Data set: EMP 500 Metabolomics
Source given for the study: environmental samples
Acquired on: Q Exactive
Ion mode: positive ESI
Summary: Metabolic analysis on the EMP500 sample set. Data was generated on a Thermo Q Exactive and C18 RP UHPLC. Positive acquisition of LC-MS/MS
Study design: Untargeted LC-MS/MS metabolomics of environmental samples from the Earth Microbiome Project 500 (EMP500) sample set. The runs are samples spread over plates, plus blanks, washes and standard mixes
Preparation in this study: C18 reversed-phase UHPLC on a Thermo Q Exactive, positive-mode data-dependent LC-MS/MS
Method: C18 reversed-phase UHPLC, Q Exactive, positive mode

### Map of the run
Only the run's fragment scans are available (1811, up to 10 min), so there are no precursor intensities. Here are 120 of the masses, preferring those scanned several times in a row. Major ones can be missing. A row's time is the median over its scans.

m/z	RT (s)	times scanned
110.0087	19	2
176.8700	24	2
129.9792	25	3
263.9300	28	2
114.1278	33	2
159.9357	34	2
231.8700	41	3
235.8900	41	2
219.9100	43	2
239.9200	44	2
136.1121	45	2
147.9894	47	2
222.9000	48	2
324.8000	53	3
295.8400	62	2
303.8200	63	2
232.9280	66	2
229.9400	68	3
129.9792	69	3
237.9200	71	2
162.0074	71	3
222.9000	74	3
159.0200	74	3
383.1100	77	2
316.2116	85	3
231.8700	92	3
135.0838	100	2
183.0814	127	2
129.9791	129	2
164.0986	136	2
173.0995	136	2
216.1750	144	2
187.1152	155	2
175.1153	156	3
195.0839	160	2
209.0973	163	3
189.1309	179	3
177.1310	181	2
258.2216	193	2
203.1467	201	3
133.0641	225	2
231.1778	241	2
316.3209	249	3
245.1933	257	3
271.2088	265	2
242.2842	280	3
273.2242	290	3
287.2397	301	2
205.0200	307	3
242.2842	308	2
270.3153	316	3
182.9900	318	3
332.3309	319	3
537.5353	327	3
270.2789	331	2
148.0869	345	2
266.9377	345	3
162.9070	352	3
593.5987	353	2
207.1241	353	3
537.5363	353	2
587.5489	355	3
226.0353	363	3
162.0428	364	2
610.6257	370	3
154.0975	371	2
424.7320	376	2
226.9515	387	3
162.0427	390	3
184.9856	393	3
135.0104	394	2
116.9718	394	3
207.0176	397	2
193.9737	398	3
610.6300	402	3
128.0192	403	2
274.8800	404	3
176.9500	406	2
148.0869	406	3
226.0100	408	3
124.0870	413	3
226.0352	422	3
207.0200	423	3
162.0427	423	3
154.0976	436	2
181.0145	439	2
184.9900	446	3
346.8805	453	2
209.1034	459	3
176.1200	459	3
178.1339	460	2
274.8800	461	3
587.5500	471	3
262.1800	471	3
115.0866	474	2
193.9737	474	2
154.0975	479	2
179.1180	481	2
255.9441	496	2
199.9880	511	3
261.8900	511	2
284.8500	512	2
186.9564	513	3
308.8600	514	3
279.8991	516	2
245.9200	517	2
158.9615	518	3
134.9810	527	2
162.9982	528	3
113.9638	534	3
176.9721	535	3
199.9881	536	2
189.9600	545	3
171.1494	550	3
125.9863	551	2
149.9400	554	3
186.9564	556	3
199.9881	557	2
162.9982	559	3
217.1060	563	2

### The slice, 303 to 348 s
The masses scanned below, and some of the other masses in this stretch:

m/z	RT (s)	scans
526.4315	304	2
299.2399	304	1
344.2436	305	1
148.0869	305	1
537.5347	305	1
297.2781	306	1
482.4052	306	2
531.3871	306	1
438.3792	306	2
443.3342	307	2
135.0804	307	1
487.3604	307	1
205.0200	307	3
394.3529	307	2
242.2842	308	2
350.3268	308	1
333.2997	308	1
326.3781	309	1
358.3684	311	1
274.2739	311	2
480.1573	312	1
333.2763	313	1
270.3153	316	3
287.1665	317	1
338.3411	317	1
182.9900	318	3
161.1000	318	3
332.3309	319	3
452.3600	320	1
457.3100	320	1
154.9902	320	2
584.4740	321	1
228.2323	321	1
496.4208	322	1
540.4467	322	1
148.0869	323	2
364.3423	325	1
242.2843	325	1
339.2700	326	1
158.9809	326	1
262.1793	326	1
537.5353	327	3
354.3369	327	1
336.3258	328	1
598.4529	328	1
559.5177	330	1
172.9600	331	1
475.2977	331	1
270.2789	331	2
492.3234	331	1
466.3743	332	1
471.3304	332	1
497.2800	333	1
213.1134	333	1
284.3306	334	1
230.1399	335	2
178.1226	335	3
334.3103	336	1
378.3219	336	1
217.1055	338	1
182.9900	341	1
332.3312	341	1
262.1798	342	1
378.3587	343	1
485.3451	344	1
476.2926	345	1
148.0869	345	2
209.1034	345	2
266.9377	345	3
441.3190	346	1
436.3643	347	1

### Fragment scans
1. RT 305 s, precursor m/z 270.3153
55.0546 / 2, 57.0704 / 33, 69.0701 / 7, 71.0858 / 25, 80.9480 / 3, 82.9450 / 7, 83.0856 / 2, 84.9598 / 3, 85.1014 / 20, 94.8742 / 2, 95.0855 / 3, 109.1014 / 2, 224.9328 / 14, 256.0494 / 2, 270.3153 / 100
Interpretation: Ion formula C18H40N+; adduct and structure open. Confidence 1.00. Likely class: Organonitrogen compounds.
Peak formulas, by exact mass:
  55.0546 = C4H7+
  57.0704 = C4H9+
  69.0701 = C5H9+
  71.0858 = C5H11+ (C13H29N lost)
  83.0856 = C6H11+
  85.1014 = C6H13+ (C12H27N lost)
  270.3153 = C18H40N+ precursor

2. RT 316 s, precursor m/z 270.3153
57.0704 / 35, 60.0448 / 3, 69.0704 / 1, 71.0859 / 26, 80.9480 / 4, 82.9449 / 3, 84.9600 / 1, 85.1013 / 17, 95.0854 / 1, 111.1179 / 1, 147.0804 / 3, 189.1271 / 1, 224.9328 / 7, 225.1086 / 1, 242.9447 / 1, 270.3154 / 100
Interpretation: Ion formula C18H40N+; adduct and structure open. Confidence 1.00. Likely class: Organonitrogen compounds.
Peak formulas, by exact mass:
  57.0704 = C4H9+
  71.0859 = C5H11+ (C13H29N lost)
  85.1013 = C6H13+ (C12H27N lost)
  270.3154 = C18H40N+ precursor

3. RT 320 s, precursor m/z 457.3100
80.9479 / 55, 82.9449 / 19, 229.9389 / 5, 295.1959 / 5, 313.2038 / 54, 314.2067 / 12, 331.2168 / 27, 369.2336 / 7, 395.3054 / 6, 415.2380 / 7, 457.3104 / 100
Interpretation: Tentative composition C29H43O4+. The selected precursor is its M+2 isotope peak.

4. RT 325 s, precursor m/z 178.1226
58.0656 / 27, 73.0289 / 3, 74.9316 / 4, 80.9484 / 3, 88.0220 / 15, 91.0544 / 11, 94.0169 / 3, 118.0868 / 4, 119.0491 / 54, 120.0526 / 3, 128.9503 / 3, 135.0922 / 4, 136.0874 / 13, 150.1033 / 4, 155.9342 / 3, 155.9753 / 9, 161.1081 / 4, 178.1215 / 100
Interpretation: Ion formula C11H16NO+; adduct and structure open. Confidence 1.00.
Possible structures for C11H16NO [M]+ (probability):
  trimethyl(phenacyl)azanium, C[N+](C)(C)CC(=O)c1ccccc1 40%
  (2-formylphenyl)methyl-trimethylazanium, C[N+](C)(C)Cc1ccccc1C=O 14%
  (3-formylphenyl)methyl-trimethylazanium, C[N+](C)(C)Cc1cccc(C=O)c1 10%
  (4-formylphenyl)methyl-trimethylazanium, C[N+](C)(C)Cc1ccc(C=O)cc1 3%
  none of these 33%
Peak formulas, by exact mass:
  58.0656 = C3H8N+ (C8H8O lost)
  91.0544 = C7H7+ (C4H9NO lost)
  119.0491 = C8H7O+ (C3H9N lost)
  136.0874 = C9H12O+•
  178.1215 = C11H16NO+ precursor

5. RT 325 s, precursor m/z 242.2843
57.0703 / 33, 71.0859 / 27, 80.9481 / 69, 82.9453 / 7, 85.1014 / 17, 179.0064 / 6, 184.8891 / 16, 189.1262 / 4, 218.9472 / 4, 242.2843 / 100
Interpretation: Ion formula C16H36N+; adduct and structure open.

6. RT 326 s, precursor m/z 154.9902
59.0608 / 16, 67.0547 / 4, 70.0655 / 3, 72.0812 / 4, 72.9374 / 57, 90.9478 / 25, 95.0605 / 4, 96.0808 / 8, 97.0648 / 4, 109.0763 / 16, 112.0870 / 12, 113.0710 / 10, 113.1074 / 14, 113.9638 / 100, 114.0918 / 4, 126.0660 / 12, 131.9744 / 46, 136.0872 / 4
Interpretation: Reads as inorganic or metal-containing ion. Confidence 0.80.

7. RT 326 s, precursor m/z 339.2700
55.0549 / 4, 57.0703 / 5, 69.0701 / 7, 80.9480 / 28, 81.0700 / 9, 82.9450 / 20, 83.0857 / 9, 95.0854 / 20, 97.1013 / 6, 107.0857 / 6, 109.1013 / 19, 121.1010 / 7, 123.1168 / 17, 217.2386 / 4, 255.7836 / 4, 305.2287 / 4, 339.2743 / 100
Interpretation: Fragments with one fitting formula: 123.1168 C9H15+, 121.1010 C9H13+, 109.1013 C8H13+, 107.0857 C8H11+, 97.1013 C7H13+, 95.0854 C7H11+, 83.0857 C6H11+, 81.0700 C6H9+, 69.0701 C5H9+, 57.0703 C4H9+, 55.0549 C4H7+.

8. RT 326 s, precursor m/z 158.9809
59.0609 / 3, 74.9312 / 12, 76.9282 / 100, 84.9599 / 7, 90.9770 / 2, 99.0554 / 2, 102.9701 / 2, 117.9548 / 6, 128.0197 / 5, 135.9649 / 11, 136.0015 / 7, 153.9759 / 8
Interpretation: Reads as inorganic or metal-containing ion. A better scan would help confirm this. Confidence 0.70.

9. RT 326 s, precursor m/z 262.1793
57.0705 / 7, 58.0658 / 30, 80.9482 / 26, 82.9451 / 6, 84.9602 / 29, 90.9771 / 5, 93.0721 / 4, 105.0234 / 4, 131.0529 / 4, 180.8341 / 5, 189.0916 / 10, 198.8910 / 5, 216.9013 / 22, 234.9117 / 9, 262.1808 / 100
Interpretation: Tentative composition C16H24NO2+. A better scan would help confirm this.

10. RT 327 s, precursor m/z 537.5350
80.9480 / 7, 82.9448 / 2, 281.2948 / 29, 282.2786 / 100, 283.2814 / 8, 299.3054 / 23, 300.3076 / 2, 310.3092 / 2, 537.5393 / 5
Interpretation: Tentatively N-[2-(hexadecanoylamino)ethyl]hexadecanamide, CCCCCCCCCCCCCCCC(=O)NCCNC(=O)CCCCCCCCCCCCCCC or a related isomer (C34H68N2O2, [M+H]+). Confidence 0.68.
Peak formulas, by exact mass:
  281.2948 = C18H37N2+
  282.2786 = C18H36NO+
  299.3054 = C18H39N2O+
  537.5393 = C34H69N2O2+ precursor

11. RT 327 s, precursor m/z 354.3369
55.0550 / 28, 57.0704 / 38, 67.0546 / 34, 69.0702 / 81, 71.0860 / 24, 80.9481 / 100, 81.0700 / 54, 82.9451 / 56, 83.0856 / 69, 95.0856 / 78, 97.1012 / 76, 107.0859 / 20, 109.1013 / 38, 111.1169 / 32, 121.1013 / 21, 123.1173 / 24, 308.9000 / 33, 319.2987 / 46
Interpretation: Ion formula C22H44NO2+; adduct and structure open. Confidence 1.00.
Peak formulas, by exact mass:
  55.0550 = C4H7+
  57.0704 = C4H9+
  67.0546 = C5H7+
  69.0702 = C5H9+
  71.0860 = C5H11+
  81.0700 = C6H9+
  83.0856 = C6H11+
  95.0856 = C7H11+
  97.1012 = C7H13+
  107.0859 = C8H11+
  109.1013 = C8H13+
  111.1169 = C8H15+
  121.1013 = C9H13+
  123.1173 = C9H15+
  319.2987 = C22H39O+ (H2O + NH3 lost)

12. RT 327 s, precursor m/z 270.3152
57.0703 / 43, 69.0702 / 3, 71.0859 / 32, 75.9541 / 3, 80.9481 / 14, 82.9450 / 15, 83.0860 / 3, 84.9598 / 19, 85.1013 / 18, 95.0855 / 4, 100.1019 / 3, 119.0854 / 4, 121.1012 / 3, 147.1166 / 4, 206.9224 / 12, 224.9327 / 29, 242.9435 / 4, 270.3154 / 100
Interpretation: Ion formula C18H40N+; adduct and structure open.

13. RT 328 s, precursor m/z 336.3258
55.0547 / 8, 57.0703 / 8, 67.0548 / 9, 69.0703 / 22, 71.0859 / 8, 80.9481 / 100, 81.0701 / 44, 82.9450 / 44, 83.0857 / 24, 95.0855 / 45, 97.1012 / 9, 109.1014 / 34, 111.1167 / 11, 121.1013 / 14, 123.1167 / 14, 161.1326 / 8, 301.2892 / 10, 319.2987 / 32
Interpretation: Tentative composition C22H42NO+. This spectrum alone may not be enough to confirm it. Confidence 0.70.
Peak formulas, by exact mass:
  55.0547 = C4H7+
  57.0703 = C4H9+
  67.0548 = C5H7+
  69.0703 = C5H9+
  71.0859 = C5H11+
  81.0701 = C6H9+
  83.0857 = C6H11+
  95.0855 = C7H11+
  97.1012 = C7H13+
  109.1014 = C8H13+
  111.1167 = C8H15+
  121.1013 = C9H13+
  123.1167 = C9H15+
  161.1326 = C12H17+
  301.2892 = C22H37+ (H2O + NH3 lost)
  319.2987 = C22H39O+ (NH3 lost)

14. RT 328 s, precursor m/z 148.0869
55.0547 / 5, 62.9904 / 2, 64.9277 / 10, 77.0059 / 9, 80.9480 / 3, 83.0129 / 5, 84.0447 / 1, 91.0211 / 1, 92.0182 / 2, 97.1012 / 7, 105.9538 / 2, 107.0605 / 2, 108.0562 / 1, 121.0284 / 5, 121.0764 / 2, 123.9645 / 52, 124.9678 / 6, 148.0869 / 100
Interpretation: Tentative composition C8H10N3+. A better scan would help confirm this.

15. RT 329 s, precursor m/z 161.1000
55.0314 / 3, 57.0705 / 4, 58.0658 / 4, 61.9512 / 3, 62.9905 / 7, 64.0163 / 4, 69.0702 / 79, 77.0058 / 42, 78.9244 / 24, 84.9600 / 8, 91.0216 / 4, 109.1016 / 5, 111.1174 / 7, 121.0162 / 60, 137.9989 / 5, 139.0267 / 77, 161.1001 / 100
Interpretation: Fragments with one fitting formula: 111.1174 C8H15+, 69.0702 C5H9+.

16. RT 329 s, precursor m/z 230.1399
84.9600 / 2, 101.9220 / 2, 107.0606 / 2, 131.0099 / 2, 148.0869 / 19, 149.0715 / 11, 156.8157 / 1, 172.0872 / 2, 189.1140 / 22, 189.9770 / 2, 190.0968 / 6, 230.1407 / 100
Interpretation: Ion formula C12H16N5+; adduct and structure open. Confidence 1.00.
Peak formulas, by exact mass:
  107.0606 = C6H7N2+ (C6H9N3 lost)
  148.0869 = C8H10N3+ (C4H6N2 lost)
  172.0872 = C10H10N3+ (C2H6N2 lost)
  189.1140 = C10H13N4+ (C2H3N lost)
  230.1407 = C12H16N5+ precursor

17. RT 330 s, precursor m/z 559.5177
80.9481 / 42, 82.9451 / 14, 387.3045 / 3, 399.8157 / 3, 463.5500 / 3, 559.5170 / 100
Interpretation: Reads as inorganic or metal-containing ion. A better scan would help confirm this. Confidence 0.78.

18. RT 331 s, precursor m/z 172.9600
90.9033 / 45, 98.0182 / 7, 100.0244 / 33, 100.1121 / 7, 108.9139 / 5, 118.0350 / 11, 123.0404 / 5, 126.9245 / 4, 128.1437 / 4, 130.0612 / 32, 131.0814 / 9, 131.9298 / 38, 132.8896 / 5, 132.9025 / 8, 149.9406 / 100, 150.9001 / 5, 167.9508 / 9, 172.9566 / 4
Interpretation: Reads as inorganic or metal-containing ion. Confidence 0.80.

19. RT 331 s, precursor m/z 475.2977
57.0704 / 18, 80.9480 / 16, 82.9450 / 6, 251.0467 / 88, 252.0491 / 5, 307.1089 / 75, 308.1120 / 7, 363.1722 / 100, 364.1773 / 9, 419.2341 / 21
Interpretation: C28H44O4P+; most likely C28H43O4P as [M+H]+. No structure assigned. Confidence 0.89.
Peak formulas, by exact mass:
  57.0704 = C4H9+
  251.0467 = C12H12O4P+
  307.1089 = C16H20O4P+ (C12H24 lost)
  363.1722 = C20H28O4P+ (C8H16 lost)
  419.2341 = C24H36O4P+ (C4H8 lost)

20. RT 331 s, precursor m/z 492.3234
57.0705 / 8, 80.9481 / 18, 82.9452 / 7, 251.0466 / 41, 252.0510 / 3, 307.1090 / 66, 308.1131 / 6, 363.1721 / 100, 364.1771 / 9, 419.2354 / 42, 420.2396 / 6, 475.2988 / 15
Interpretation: Elutes with scan 19, and together they fit one molecule, C28H43O4P, as [M+H]+ there and [M+NH4]+ here. [M+NH4]+ of C28H43O4P; best candidate, uncertain: bis(2,4-ditert-butylphenyl) hydrogen phosphate, CC(C)(C)c1ccc(OP(=O)(O)Oc2ccc(C(C)(C)C)cc2C(C)(C)C)c(C(C)(C)C)c1. Confidence 0.64.
Possible structures for C28H43O4P [M+NH4]+ (probability):
  bis(2,4-ditert-butylphenyl) hydrogen phosphate, CC(C)(C)c1ccc(OP(=O)(O)Oc2ccc(C(C)(C)C)cc2C(C)(C)C)c(C(C)(C)C)c1 64%
  bis(2,6-ditert-butylphenyl) hydrogen phosphate, CC(C)(C)c1cccc(C(C)(C)C)c1OP(=O)(O)Oc1c(C(C)(C)C)cccc1C(C)(C)C 4%
  bis(3,5-ditert-butylphenyl) hydrogen phosphate, CC(C)(C)c1cc(OP(=O)(O)Oc2cc(C(C)(C)C)cc(C(C)(C)C)c2)cc(C(C)(C)C)c1 3%
  none of these 29%
Peak formulas, by exact mass:
  57.0705 = C4H9+
  251.0466 = C12H12O4P+
  307.1090 = C16H20O4P+ (C12H27N lost)
  363.1721 = C20H28O4P+ (C8H19N lost)
  419.2354 = C24H36O4P+ (C4H11N lost)
  475.2988 = C28H44O4P+ (NH3 lost)

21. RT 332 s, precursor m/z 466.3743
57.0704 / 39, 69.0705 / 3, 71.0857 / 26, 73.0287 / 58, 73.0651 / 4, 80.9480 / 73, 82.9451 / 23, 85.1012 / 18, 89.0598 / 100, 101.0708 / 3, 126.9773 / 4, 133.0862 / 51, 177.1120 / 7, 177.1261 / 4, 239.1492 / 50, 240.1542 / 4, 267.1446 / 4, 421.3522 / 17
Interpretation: C24H52NO7+; most likely C24H48O7 as [M+NH4]+. No structure assigned. Confidence 0.88. Likely class: Carboxylic acids and derivatives.
Possible structures for C24H48O7 [M+NH4]+ (probability):
  CCCCCCCCCCCCCC(=O)OCCOCCOCCOCCOCCO 7%
  CCCCCCCCCCCCCOCCOCCOCCOCCOCCOC=O (in silico) 7%
  CCCCCCCCCCCCOCCOCCOCCOCCOCCOC(C)=O 4%
  none of these 82%
Peak formulas, by exact mass:
  57.0704 = C4H9+
  71.0857 = C5H11+
  73.0287 = C3H5O2+
  85.1012 = C6H13+
  239.1492 = C10H23O6+
  421.3522 = C23H49O6+ (CH3NO lost)

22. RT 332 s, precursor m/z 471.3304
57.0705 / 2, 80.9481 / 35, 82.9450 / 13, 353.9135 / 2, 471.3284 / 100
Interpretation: Elutes with scan 21, and the two masses fit one molecule, C24H48O7, as [M+NH4]+ there and [M+Na]+ here. So this ion is probably C24H48NaO7+.

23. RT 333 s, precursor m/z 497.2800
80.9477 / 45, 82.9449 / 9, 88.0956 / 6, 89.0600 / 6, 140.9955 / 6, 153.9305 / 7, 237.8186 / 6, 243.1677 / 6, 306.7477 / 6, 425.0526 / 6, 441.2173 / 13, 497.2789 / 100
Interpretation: Comes out with scan 20, and together they fit one molecule, C28H43O4P, as [M+NH4]+ there and [M+Na]+ here. Without that clue: Tentative composition C24H41N4O5S+. A better scan would help confirm this.

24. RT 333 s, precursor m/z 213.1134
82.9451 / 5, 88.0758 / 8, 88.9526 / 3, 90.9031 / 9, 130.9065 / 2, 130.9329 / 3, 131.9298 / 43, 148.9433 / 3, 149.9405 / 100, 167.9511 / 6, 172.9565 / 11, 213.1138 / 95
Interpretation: Reads as inorganic or metal-containing ion. Confidence 0.80.

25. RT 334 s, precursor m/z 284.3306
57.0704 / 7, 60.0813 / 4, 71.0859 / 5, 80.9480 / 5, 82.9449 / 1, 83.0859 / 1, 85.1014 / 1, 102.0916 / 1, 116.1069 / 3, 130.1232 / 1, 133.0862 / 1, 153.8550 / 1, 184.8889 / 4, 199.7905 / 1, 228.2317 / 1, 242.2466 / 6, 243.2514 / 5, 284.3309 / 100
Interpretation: Ion formula C19H42N+; adduct and structure open.

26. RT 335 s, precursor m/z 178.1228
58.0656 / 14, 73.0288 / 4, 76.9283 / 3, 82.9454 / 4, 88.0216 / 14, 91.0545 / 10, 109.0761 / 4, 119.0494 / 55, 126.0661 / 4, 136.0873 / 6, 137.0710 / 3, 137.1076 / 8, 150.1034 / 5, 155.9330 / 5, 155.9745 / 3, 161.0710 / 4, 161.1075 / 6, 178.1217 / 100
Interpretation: Ion formula C11H16NO+; adduct and structure open. Confidence 1.00.
Possible structures for C11H16NO [M]+ (probability):
  trimethyl(phenacyl)azanium, C[N+](C)(C)CC(=O)c1ccccc1 40%
  (2-formylphenyl)methyl-trimethylazanium, C[N+](C)(C)Cc1ccccc1C=O 14%
  (3-formylphenyl)methyl-trimethylazanium, C[N+](C)(C)Cc1cccc(C=O)c1 10%
  (4-formylphenyl)methyl-trimethylazanium, C[N+](C)(C)Cc1ccc(C=O)cc1 3%
  none of these 33%
Peak formulas, by exact mass:
  58.0656 = C3H8N+ (C8H8O lost)
  91.0545 = C7H7+ (C4H9NO lost)
  119.0494 = C8H7O+ (C3H9N lost)
  136.0873 = C9H12O+•
  178.1217 = C11H16NO+ precursor

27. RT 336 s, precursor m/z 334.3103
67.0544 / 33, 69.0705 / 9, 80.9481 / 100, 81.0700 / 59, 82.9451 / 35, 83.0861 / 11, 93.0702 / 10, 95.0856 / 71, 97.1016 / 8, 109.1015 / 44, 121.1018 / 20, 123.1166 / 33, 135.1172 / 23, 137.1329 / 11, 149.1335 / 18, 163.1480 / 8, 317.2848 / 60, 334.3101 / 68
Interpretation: Ion formula C22H40NO+; adduct and structure open. Confidence 1.00.
Peak formulas, by exact mass:
  67.0544 = C5H7+
  69.0705 = C5H9+
  81.0700 = C6H9+
  83.0861 = C6H11+
  93.0702 = C7H9+
  95.0856 = C7H11+
  97.1016 = C7H13+
  109.1015 = C8H13+
  121.1018 = C9H13+
  123.1166 = C9H15+
  135.1172 = C10H15+ (C12H25NO lost)
  137.1329 = C10H17+ (C12H23NO lost)
  149.1335 = C11H17+ (C11H23NO lost)
  163.1480 = C12H19+ (C10H21NO lost)
  317.2848 = C22H37O+ (NH3 lost)
  334.3101 = C22H40NO+ precursor

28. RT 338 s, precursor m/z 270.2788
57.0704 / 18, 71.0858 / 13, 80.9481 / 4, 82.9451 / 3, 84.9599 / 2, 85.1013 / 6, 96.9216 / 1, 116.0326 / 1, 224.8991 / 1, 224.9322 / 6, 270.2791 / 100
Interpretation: Ion formula C17H36NO+; adduct and structure open. Confidence 0.99.
Peak formulas, by exact mass:
  57.0704 = C4H9+
  71.0858 = C5H11+ (C12H25NO lost)
  85.1013 = C6H13+ (C11H23NO lost)
  270.2791 = C17H36NO+ precursor

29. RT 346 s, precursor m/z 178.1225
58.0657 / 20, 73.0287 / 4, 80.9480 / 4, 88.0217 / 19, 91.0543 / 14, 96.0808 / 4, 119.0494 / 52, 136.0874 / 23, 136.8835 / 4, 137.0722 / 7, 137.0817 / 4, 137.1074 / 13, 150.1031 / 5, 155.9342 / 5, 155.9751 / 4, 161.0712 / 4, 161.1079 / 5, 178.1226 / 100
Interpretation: Ion formula C11H16NO+; adduct and structure open. Confidence 1.00.
Possible structures for C11H16NO [M]+ (probability):
  trimethyl(phenacyl)azanium, C[N+](C)(C)CC(=O)c1ccccc1 40%
  (2-formylphenyl)methyl-trimethylazanium, C[N+](C)(C)Cc1ccccc1C=O 14%
  (3-formylphenyl)methyl-trimethylazanium, C[N+](C)(C)Cc1cccc(C=O)c1 10%
  (4-formylphenyl)methyl-trimethylazanium, C[N+](C)(C)Cc1ccc(C=O)cc1 3%
  none of these 33%
Peak formulas, by exact mass:
  58.0657 = C3H8N+ (C8H8O lost)
  91.0543 = C7H7+ (C4H9NO lost)
  96.0808 = C6H10N+ (C5H6O lost)
  119.0494 = C8H7O+ (C3H9N lost)
  136.0874 = C9H12O+•
  150.1031 = C10H14O+•
  178.1226 = C11H16NO+ precursor

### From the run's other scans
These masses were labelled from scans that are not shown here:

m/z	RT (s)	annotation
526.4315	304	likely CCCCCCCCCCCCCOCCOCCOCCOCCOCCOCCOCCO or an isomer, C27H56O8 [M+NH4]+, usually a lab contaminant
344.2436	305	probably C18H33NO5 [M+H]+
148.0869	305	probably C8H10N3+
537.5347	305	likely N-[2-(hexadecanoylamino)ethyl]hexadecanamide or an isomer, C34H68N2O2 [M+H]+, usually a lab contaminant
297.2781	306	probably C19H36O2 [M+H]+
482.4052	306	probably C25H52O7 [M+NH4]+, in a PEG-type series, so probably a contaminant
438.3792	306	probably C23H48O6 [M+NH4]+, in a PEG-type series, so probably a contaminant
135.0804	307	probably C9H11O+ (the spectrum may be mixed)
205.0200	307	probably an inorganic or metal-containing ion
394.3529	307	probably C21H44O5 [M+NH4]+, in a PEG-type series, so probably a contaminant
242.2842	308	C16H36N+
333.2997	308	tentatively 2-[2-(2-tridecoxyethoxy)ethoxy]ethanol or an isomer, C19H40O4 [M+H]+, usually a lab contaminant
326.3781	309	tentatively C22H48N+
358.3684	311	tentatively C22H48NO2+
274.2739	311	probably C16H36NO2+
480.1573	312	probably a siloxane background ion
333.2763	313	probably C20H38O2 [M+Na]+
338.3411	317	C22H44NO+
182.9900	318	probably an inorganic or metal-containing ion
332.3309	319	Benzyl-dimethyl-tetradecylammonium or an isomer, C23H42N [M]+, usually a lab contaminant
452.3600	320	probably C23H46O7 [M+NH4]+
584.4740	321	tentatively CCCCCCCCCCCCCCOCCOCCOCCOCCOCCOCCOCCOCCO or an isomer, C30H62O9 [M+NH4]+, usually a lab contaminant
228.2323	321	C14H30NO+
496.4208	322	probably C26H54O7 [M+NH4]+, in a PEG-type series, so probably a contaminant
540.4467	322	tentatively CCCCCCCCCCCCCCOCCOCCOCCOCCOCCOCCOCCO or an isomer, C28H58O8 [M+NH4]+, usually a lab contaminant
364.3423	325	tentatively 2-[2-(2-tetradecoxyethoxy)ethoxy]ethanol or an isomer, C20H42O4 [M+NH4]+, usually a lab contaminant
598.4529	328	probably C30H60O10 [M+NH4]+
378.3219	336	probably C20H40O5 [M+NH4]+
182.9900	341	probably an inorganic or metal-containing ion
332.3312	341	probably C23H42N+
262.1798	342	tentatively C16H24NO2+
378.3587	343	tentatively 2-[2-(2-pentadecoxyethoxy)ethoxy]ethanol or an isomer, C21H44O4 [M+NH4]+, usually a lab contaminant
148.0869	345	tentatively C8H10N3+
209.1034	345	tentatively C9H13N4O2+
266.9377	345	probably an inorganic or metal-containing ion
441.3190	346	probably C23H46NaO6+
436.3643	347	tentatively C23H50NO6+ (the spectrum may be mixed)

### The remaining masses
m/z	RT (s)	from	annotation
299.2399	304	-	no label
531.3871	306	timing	probably [M+Na]+ of the molecule that gives 526.4315 (likely CCCCCCCCCCCCCOCCOCCOCCOCCOCCOCCOCCO or an isomer), usually a lab contaminant
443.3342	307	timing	probably [M+Na]+ of the molecule that gives 438.3792 (C23H48O6), in a PEG-type series, so probably a contaminant
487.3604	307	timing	probably [M+Na]+ of the molecule that gives 482.4052 (C25H52O7), in a PEG-type series, so probably a contaminant
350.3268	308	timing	probably [M+NH4]+ of the molecule that gives 333.2997 (tentatively 2-[2-(2-tridecoxyethoxy)ethoxy]ethanol or an isomer), usually a lab contaminant
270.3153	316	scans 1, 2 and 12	C18H40N+
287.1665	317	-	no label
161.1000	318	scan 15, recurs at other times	no label (perhaps background, or a peak's tail)
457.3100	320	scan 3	perhaps an isotope peak of C29H43O4+
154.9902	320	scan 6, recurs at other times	probably an inorganic or metal-containing ion (perhaps background, or a peak's tail)
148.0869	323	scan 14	tentatively C8H10N3+
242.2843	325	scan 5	probably C16H36N+
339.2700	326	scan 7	no label
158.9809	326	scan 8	probably an inorganic or metal-containing ion
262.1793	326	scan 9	tentatively C16H24NO2+
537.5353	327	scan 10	tentatively N-[2-(hexadecanoylamino)ethyl]hexadecanamide or an isomer, C34H68N2O2 [M+H]+, usually a lab contaminant
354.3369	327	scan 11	C22H44NO2+
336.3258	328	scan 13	tentatively C22H42NO+
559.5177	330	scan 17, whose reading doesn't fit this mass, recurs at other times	no label (perhaps background, or a peak's tail)
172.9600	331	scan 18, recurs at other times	probably an inorganic or metal-containing ion (perhaps background, or a peak's tail)
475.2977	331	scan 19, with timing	probably [M+H]+ of the molecule that gives 492.3234 (C28H43O4P), usually a lab contaminant
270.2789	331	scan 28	C17H36NO+
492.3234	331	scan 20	tentatively bis(2,4-ditert-butylphenyl) hydrogen phosphate, C28H43O4P [M+NH4]+, usually a lab contaminant
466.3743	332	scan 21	probably C24H48O7 [M+NH4]+
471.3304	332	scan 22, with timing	probably [M+Na]+ of the molecule that gives 466.3743 (C24H48O7)
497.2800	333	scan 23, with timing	tentatively C24H41N4O5S+, though it may just be [M+Na]+ of the molecule that gives 492.3234 (C28H43O4P), usually a lab contaminant
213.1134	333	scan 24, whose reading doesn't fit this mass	no label
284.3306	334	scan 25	probably C19H42N+
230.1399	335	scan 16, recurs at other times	C12H16N5+ (perhaps background, or a peak's tail)
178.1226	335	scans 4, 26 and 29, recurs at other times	C11H16NO+ (perhaps background, or a peak's tail)
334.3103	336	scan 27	C22H40NO+
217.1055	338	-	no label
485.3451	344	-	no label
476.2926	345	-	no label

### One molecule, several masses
- At 304 s, 2 masses probably come from one molecule, likely CCCCCCCCCCCCCOCCOCCOCCOCCOCCOCCOCCO or an isomer (C27H56O8), usually a lab contaminant: 526.4315 [M+NH4]+ and 531.3871 [M+Na]+.
- At 306 s, 2 masses probably come from one molecule, C25H52O7, in a PEG-type series, so probably a contaminant: 482.4052 [M+NH4]+ and 487.3604 [M+Na]+.
- At 306 s, 2 masses probably come from one molecule, C23H48O6, in a PEG-type series, so probably a contaminant: 438.3792 [M+NH4]+ and 443.3342 [M+Na]+.
- At 308 s, 2 masses probably come from one molecule, tentatively 2-[2-(2-tridecoxyethoxy)ethoxy]ethanol or an isomer (C19H40O4), usually a lab contaminant: 333.2997 [M+H]+ and 350.3268 [M+NH4]+.
- At 331 s, 2 masses probably come from one molecule, tentatively bis(2,4-ditert-butylphenyl) hydrogen phosphate (C28H43O4P), usually a lab contaminant: 492.3234 [M+NH4]+ and 475.2977 [M+H]+.
- At 332 s, 2 masses probably come from one molecule, C24H48O7: 466.3743 [M+NH4]+ and 471.3304 [M+Na]+.